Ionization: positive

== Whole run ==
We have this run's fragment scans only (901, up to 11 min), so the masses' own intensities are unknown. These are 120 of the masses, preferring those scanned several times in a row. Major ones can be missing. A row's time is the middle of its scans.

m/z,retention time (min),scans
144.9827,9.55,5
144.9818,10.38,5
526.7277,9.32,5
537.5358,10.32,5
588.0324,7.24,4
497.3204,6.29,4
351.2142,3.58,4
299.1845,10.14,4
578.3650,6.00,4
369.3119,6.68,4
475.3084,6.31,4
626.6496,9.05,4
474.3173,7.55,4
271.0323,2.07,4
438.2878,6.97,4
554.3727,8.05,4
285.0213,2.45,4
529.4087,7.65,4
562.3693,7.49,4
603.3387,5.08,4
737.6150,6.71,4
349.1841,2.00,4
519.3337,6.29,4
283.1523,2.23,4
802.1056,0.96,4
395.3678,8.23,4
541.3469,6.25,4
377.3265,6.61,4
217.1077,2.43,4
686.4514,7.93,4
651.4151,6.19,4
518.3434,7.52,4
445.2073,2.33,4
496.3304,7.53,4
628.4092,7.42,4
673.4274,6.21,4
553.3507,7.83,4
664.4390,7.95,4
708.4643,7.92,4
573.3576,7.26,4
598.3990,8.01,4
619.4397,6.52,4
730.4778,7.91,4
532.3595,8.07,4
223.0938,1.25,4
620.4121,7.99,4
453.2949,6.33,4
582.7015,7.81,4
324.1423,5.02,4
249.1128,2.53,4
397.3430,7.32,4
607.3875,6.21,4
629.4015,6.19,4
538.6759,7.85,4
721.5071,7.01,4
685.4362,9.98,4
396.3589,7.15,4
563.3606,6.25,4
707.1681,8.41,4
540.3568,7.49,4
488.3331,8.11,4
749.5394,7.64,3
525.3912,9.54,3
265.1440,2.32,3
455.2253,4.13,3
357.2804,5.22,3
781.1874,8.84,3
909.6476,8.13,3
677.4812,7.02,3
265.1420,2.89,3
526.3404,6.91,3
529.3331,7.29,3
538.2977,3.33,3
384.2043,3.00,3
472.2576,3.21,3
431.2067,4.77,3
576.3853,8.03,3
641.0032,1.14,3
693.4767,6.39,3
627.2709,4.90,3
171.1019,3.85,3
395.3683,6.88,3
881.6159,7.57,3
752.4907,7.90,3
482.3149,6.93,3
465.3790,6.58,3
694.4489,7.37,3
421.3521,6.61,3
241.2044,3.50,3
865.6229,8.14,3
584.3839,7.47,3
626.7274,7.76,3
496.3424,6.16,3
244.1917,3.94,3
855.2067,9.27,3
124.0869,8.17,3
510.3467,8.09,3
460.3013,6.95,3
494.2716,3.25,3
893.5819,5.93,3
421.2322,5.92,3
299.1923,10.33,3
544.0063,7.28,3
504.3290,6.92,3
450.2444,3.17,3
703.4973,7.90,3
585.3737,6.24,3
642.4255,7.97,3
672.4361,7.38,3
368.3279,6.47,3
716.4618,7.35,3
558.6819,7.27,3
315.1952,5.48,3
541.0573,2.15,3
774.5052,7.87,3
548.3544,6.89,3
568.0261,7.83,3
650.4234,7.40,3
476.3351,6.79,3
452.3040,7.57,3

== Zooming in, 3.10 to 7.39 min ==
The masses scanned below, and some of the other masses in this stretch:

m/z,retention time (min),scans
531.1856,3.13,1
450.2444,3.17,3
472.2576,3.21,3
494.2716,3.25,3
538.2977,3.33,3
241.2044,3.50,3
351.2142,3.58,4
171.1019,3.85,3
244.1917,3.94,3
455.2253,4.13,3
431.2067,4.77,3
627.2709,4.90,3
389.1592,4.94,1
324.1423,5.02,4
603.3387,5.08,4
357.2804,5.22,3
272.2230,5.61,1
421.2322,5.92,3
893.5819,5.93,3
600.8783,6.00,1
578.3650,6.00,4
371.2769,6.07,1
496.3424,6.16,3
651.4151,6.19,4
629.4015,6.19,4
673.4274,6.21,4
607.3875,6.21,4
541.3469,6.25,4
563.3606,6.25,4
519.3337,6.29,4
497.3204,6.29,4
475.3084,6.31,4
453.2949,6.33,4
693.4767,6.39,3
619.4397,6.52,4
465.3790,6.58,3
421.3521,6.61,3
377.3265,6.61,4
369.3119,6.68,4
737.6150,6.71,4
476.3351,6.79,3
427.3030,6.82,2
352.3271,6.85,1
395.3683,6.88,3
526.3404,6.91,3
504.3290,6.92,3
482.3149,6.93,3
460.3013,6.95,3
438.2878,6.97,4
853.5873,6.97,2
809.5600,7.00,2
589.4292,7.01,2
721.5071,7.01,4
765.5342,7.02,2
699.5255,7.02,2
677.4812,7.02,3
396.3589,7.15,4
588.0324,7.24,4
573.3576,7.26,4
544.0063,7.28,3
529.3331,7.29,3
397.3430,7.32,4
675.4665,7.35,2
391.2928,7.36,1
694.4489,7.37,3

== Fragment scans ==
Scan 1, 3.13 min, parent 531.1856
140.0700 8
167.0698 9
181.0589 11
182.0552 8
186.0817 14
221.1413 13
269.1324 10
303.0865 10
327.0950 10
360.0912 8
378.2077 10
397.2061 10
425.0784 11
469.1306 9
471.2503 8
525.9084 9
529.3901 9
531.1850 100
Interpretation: Tentative composition C25H32NaO11+. This ion alone may not settle the call.

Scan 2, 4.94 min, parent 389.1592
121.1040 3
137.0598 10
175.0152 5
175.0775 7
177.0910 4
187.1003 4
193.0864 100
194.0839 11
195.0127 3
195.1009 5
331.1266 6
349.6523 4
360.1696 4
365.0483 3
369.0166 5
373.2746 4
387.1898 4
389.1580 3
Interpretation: C21H25O7+; most likely C21H24O7 as [M+H]+. No structure assigned.
Peak formulas, by exact mass:
  137.0598 C8H9O2+
  193.0864 C11H13O3+
  195.1009 C11H15O3+
  389.1580 C21H25O7+ precursor

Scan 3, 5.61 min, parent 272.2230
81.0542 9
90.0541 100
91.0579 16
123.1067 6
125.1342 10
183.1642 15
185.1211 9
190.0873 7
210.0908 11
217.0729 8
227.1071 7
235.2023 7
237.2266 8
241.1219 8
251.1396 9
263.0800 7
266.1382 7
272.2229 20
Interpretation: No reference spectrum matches. No confident formula. Low-mass fragments fit 90.0541 C3H8NO2+.

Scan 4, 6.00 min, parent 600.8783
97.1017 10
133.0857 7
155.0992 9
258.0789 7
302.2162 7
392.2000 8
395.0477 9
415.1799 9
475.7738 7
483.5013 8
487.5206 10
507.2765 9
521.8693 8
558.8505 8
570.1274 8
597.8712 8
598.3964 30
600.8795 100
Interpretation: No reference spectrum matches. No confident formula. Low-mass fragments fit 133.0857 C6H13O3+, 97.1017 C7H13+.

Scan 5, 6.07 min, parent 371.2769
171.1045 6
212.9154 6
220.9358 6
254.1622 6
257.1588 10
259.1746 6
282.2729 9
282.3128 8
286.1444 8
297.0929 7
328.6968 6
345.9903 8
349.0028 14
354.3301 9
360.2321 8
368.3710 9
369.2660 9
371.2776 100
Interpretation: Tentative composition C19H40NaO5+. This ion alone may not settle the call.

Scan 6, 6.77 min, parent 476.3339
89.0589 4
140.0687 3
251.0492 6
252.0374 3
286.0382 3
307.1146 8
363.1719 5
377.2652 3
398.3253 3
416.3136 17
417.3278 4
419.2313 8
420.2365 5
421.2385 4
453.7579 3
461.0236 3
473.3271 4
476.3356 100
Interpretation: Tentative composition C26H47NNaO5+.

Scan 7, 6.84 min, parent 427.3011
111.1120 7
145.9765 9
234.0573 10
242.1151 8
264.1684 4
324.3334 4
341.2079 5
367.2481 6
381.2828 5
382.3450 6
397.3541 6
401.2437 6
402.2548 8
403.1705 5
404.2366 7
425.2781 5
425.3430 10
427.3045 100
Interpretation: Tentative composition C22H44NaO6+. This ion alone may not settle the call.

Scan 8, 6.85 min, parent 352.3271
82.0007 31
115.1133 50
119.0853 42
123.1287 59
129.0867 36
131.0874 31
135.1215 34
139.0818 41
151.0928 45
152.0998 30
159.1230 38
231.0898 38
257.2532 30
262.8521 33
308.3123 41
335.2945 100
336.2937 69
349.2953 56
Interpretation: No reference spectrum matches. No confident formula. Low-mass fragments fit 119.0853 C9H11+.

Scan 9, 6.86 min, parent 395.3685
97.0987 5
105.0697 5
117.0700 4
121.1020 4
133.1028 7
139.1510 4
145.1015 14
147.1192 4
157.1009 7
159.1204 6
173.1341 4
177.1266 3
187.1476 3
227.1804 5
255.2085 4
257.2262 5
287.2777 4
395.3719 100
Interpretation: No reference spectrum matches. No confident formula. Low-mass fragments fit 157.1009 C12H13+, 145.1015 C11H13+, 117.0700 C9H9+, 105.0697 C8H9+.

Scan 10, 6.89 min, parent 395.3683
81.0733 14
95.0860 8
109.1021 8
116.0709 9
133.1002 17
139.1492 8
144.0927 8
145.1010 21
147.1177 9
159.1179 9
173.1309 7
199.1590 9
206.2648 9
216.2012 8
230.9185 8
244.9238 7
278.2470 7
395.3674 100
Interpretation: Ion formula C29H47+; adduct and structure open. This scan alone may not settle the call.

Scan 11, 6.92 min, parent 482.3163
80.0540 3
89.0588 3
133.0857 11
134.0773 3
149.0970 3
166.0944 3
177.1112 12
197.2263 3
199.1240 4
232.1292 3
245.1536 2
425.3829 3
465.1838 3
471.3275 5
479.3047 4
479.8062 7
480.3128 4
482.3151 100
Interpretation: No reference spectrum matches. No confident formula. Low-mass fragments fit 133.0857 C6H13O3+, 89.0588 C4H9O2+.

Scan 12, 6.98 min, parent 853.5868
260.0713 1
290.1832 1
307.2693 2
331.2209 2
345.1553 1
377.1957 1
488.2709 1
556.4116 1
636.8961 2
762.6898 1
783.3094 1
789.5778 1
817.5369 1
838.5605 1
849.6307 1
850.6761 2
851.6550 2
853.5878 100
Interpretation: Tentative composition C42H86NaO15+. This ion alone may not settle the call.

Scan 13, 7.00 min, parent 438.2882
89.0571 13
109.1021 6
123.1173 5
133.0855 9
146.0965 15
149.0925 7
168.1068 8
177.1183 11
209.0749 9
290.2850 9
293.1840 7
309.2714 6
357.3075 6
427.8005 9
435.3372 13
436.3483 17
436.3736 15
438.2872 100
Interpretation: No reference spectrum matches. No confident formula. Low-mass fragments fit 146.0965 C10H12N+, 133.0855 C6H13O3+, 123.1173 C9H15+.

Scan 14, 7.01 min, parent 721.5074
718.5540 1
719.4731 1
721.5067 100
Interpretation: Tentative composition C36H74NaO12+. This ion alone may not settle the call.

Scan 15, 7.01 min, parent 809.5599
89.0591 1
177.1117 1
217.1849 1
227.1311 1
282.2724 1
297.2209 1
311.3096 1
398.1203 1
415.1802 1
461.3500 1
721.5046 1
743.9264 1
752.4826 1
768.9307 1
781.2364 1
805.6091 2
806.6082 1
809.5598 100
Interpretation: Tentative composition C40H82NaO14+. This ion alone may not settle the call.

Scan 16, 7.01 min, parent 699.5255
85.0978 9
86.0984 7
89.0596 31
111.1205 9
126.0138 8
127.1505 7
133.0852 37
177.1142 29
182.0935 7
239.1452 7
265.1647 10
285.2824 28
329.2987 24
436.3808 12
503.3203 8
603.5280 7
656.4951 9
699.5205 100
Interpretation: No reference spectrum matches. No confident formula. Low-mass fragments fit 89.0596 C4H9O2+.

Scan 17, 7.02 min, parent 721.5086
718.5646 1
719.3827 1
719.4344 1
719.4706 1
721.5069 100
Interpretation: Tentative composition C36H74NaO12+. This ion alone may not settle the call.

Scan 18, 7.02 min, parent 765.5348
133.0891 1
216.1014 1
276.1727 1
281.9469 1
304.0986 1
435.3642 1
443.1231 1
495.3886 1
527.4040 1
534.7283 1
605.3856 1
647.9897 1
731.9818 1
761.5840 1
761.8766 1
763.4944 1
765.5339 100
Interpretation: Tentative composition C38H78NaO13+. This ion alone may not settle the call.

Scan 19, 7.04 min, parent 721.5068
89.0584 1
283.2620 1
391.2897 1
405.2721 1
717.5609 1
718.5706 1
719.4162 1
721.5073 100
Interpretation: Tentative composition C36H74NaO12+. This ion alone may not settle the call.

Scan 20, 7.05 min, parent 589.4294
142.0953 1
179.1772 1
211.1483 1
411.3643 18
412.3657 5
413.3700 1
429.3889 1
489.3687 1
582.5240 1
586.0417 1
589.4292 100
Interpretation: Tentative composition C30H62NaO9+. This ion alone may not settle the call.

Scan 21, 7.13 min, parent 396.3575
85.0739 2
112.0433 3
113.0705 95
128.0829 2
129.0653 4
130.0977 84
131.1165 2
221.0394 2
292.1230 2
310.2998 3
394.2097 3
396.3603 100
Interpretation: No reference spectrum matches. Tentative formulas, best first: C23H46N3O2+ 0.23. Low-mass fragments fit 113.0705 C5H9N2O+.

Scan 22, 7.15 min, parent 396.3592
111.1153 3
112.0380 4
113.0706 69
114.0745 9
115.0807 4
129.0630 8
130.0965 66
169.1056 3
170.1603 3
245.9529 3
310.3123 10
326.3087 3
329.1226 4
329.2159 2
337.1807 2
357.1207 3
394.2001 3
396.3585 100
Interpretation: Tentative composition C23H46N3O2+. This scan alone may not settle the call.
Peak formulas, by exact mass:
  113.0706 C5H9N2O+
  130.0965 C5H12N3O+
  396.3585 C23H46N3O2+ precursor

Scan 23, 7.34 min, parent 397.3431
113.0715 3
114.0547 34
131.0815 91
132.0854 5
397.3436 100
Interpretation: C23H45N2O3+; most likely C23H44N2O3 as [M+H]+. No structure assigned.
Peak formulas, by exact mass:
  114.0547 C5H8NO2+
  131.0815 C5H11N2O2+
  397.3436 C23H45N2O3+ precursor
Candidates for C23H44N2O3 [M+H]+, with the chance of each:
  CCCCCCCCCCCCCCCCCC(=O)NCCN1CCOC1=O (in silico): 0.16
  not listed: 0.84

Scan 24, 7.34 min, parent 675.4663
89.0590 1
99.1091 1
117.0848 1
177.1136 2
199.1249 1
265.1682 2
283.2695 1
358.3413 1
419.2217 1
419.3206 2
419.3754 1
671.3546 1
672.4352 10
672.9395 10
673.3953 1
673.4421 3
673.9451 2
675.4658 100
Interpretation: Tentative composition C34H68NaO11+. This scan alone may not settle the call.

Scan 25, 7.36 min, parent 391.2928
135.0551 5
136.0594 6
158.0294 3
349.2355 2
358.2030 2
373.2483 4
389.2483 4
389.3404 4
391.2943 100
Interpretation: Tentative composition C21H40N2NaO3+. This ion alone may not settle the call.

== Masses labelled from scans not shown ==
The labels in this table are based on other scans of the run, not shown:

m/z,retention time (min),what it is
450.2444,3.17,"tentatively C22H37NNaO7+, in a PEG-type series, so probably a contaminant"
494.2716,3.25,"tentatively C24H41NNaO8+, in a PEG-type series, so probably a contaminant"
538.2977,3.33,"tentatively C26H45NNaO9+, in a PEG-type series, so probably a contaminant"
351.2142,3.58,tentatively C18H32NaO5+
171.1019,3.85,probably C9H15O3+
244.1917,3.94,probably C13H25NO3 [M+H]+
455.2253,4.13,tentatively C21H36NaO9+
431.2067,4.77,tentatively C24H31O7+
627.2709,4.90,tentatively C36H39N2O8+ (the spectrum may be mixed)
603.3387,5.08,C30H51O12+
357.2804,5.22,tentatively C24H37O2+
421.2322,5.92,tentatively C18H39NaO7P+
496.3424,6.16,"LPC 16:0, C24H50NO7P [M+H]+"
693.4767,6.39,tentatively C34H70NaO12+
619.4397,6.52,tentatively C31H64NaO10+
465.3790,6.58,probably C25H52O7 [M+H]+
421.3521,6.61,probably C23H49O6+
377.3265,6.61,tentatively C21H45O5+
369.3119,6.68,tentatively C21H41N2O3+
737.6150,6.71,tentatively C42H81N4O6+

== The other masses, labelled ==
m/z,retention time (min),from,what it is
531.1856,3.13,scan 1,tentatively C25H32NaO11+
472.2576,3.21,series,"likely an ethoxylated polymer, in a series 44.026 Da apart in neutral mass"
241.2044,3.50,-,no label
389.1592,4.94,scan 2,probably C21H24O7 [M+H]+
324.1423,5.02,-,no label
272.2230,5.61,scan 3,no label
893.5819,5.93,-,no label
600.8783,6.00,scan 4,no label
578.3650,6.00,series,"likely an ethoxylated polymer, in a series 44.026 Da apart in neutral mass"
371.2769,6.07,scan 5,tentatively C19H40NaO5+
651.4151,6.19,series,"likely an ethoxylated polymer, in a series 44.026 Da apart in neutral mass"
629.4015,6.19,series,"likely an ethoxylated polymer, in a series 44.026 Da apart in neutral mass"
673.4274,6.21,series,"likely an ethoxylated polymer, in a series 44.026 Da apart in neutral mass"
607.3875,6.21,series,"likely an ethoxylated polymer, in a series 44.026 Da apart in neutral mass"
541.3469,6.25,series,"likely an ethoxylated polymer, in a series 44.026 Da apart in neutral mass"
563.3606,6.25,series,"likely an ethoxylated polymer, in a series 44.026 Da apart in neutral mass"
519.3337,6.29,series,"likely an ethoxylated polymer, in a series 44.026 Da apart in neutral mass"
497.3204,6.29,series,"likely an ethoxylated polymer, in a series 44.026 Da apart in neutral mass"
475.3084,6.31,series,"likely an ethoxylated polymer, in a series 44.026 Da apart in neutral mass"
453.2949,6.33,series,"likely an ethoxylated polymer, in a series 44.026 Da apart in neutral mass"
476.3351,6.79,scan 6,tentatively C26H47NNaO5+
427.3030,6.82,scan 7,tentatively C22H44NaO6+
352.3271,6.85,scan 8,no label
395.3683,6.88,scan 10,probably C29H47+
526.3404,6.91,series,"likely an ethoxylated polymer, in a series 44.026 Da apart in neutral mass"
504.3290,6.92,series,"likely an ethoxylated polymer, in a series 44.026 Da apart in neutral mass"
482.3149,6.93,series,"likely an ethoxylated polymer, in a series 44.026 Da apart in neutral mass"
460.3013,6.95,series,"likely an ethoxylated polymer, in a series 44.026 Da apart in neutral mass"
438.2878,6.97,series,"likely an ethoxylated polymer, in a series 44.026 Da apart in neutral mass"
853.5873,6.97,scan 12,"tentatively C42H86NaO15+, in a PEG-type series, so probably a contaminant"
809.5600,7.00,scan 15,"tentatively C40H82NaO14+, in a PEG-type series, so probably a contaminant"
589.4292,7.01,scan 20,"tentatively C30H62NaO9+, in a PEG-type series, so probably a contaminant"
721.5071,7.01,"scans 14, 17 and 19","tentatively C36H74NaO12+, in a PEG-type series, so probably a contaminant"
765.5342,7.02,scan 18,"tentatively C38H78NaO13+, in a PEG-type series, so probably a contaminant"
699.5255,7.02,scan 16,no label
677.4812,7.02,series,"likely an ethoxylated polymer, in a series 44.026 Da apart in neutral mass"
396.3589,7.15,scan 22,tentatively C23H46N3O2+
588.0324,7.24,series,"likely an ethoxylated polymer, in a series 44.026 Da apart in neutral mass"
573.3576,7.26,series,"likely an ethoxylated polymer, in a series 44.026 Da apart in neutral mass"
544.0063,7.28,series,"likely an ethoxylated polymer, in a series 44.026 Da apart in neutral mass"
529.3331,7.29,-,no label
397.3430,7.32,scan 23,probably C23H44N2O3 [M+H]+
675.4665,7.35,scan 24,tentatively C34H68NaO11+
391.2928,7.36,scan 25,tentatively C21H40N2NaO3+
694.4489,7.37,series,"likely an ethoxylated polymer, in a series 44.026 Da apart in neutral mass"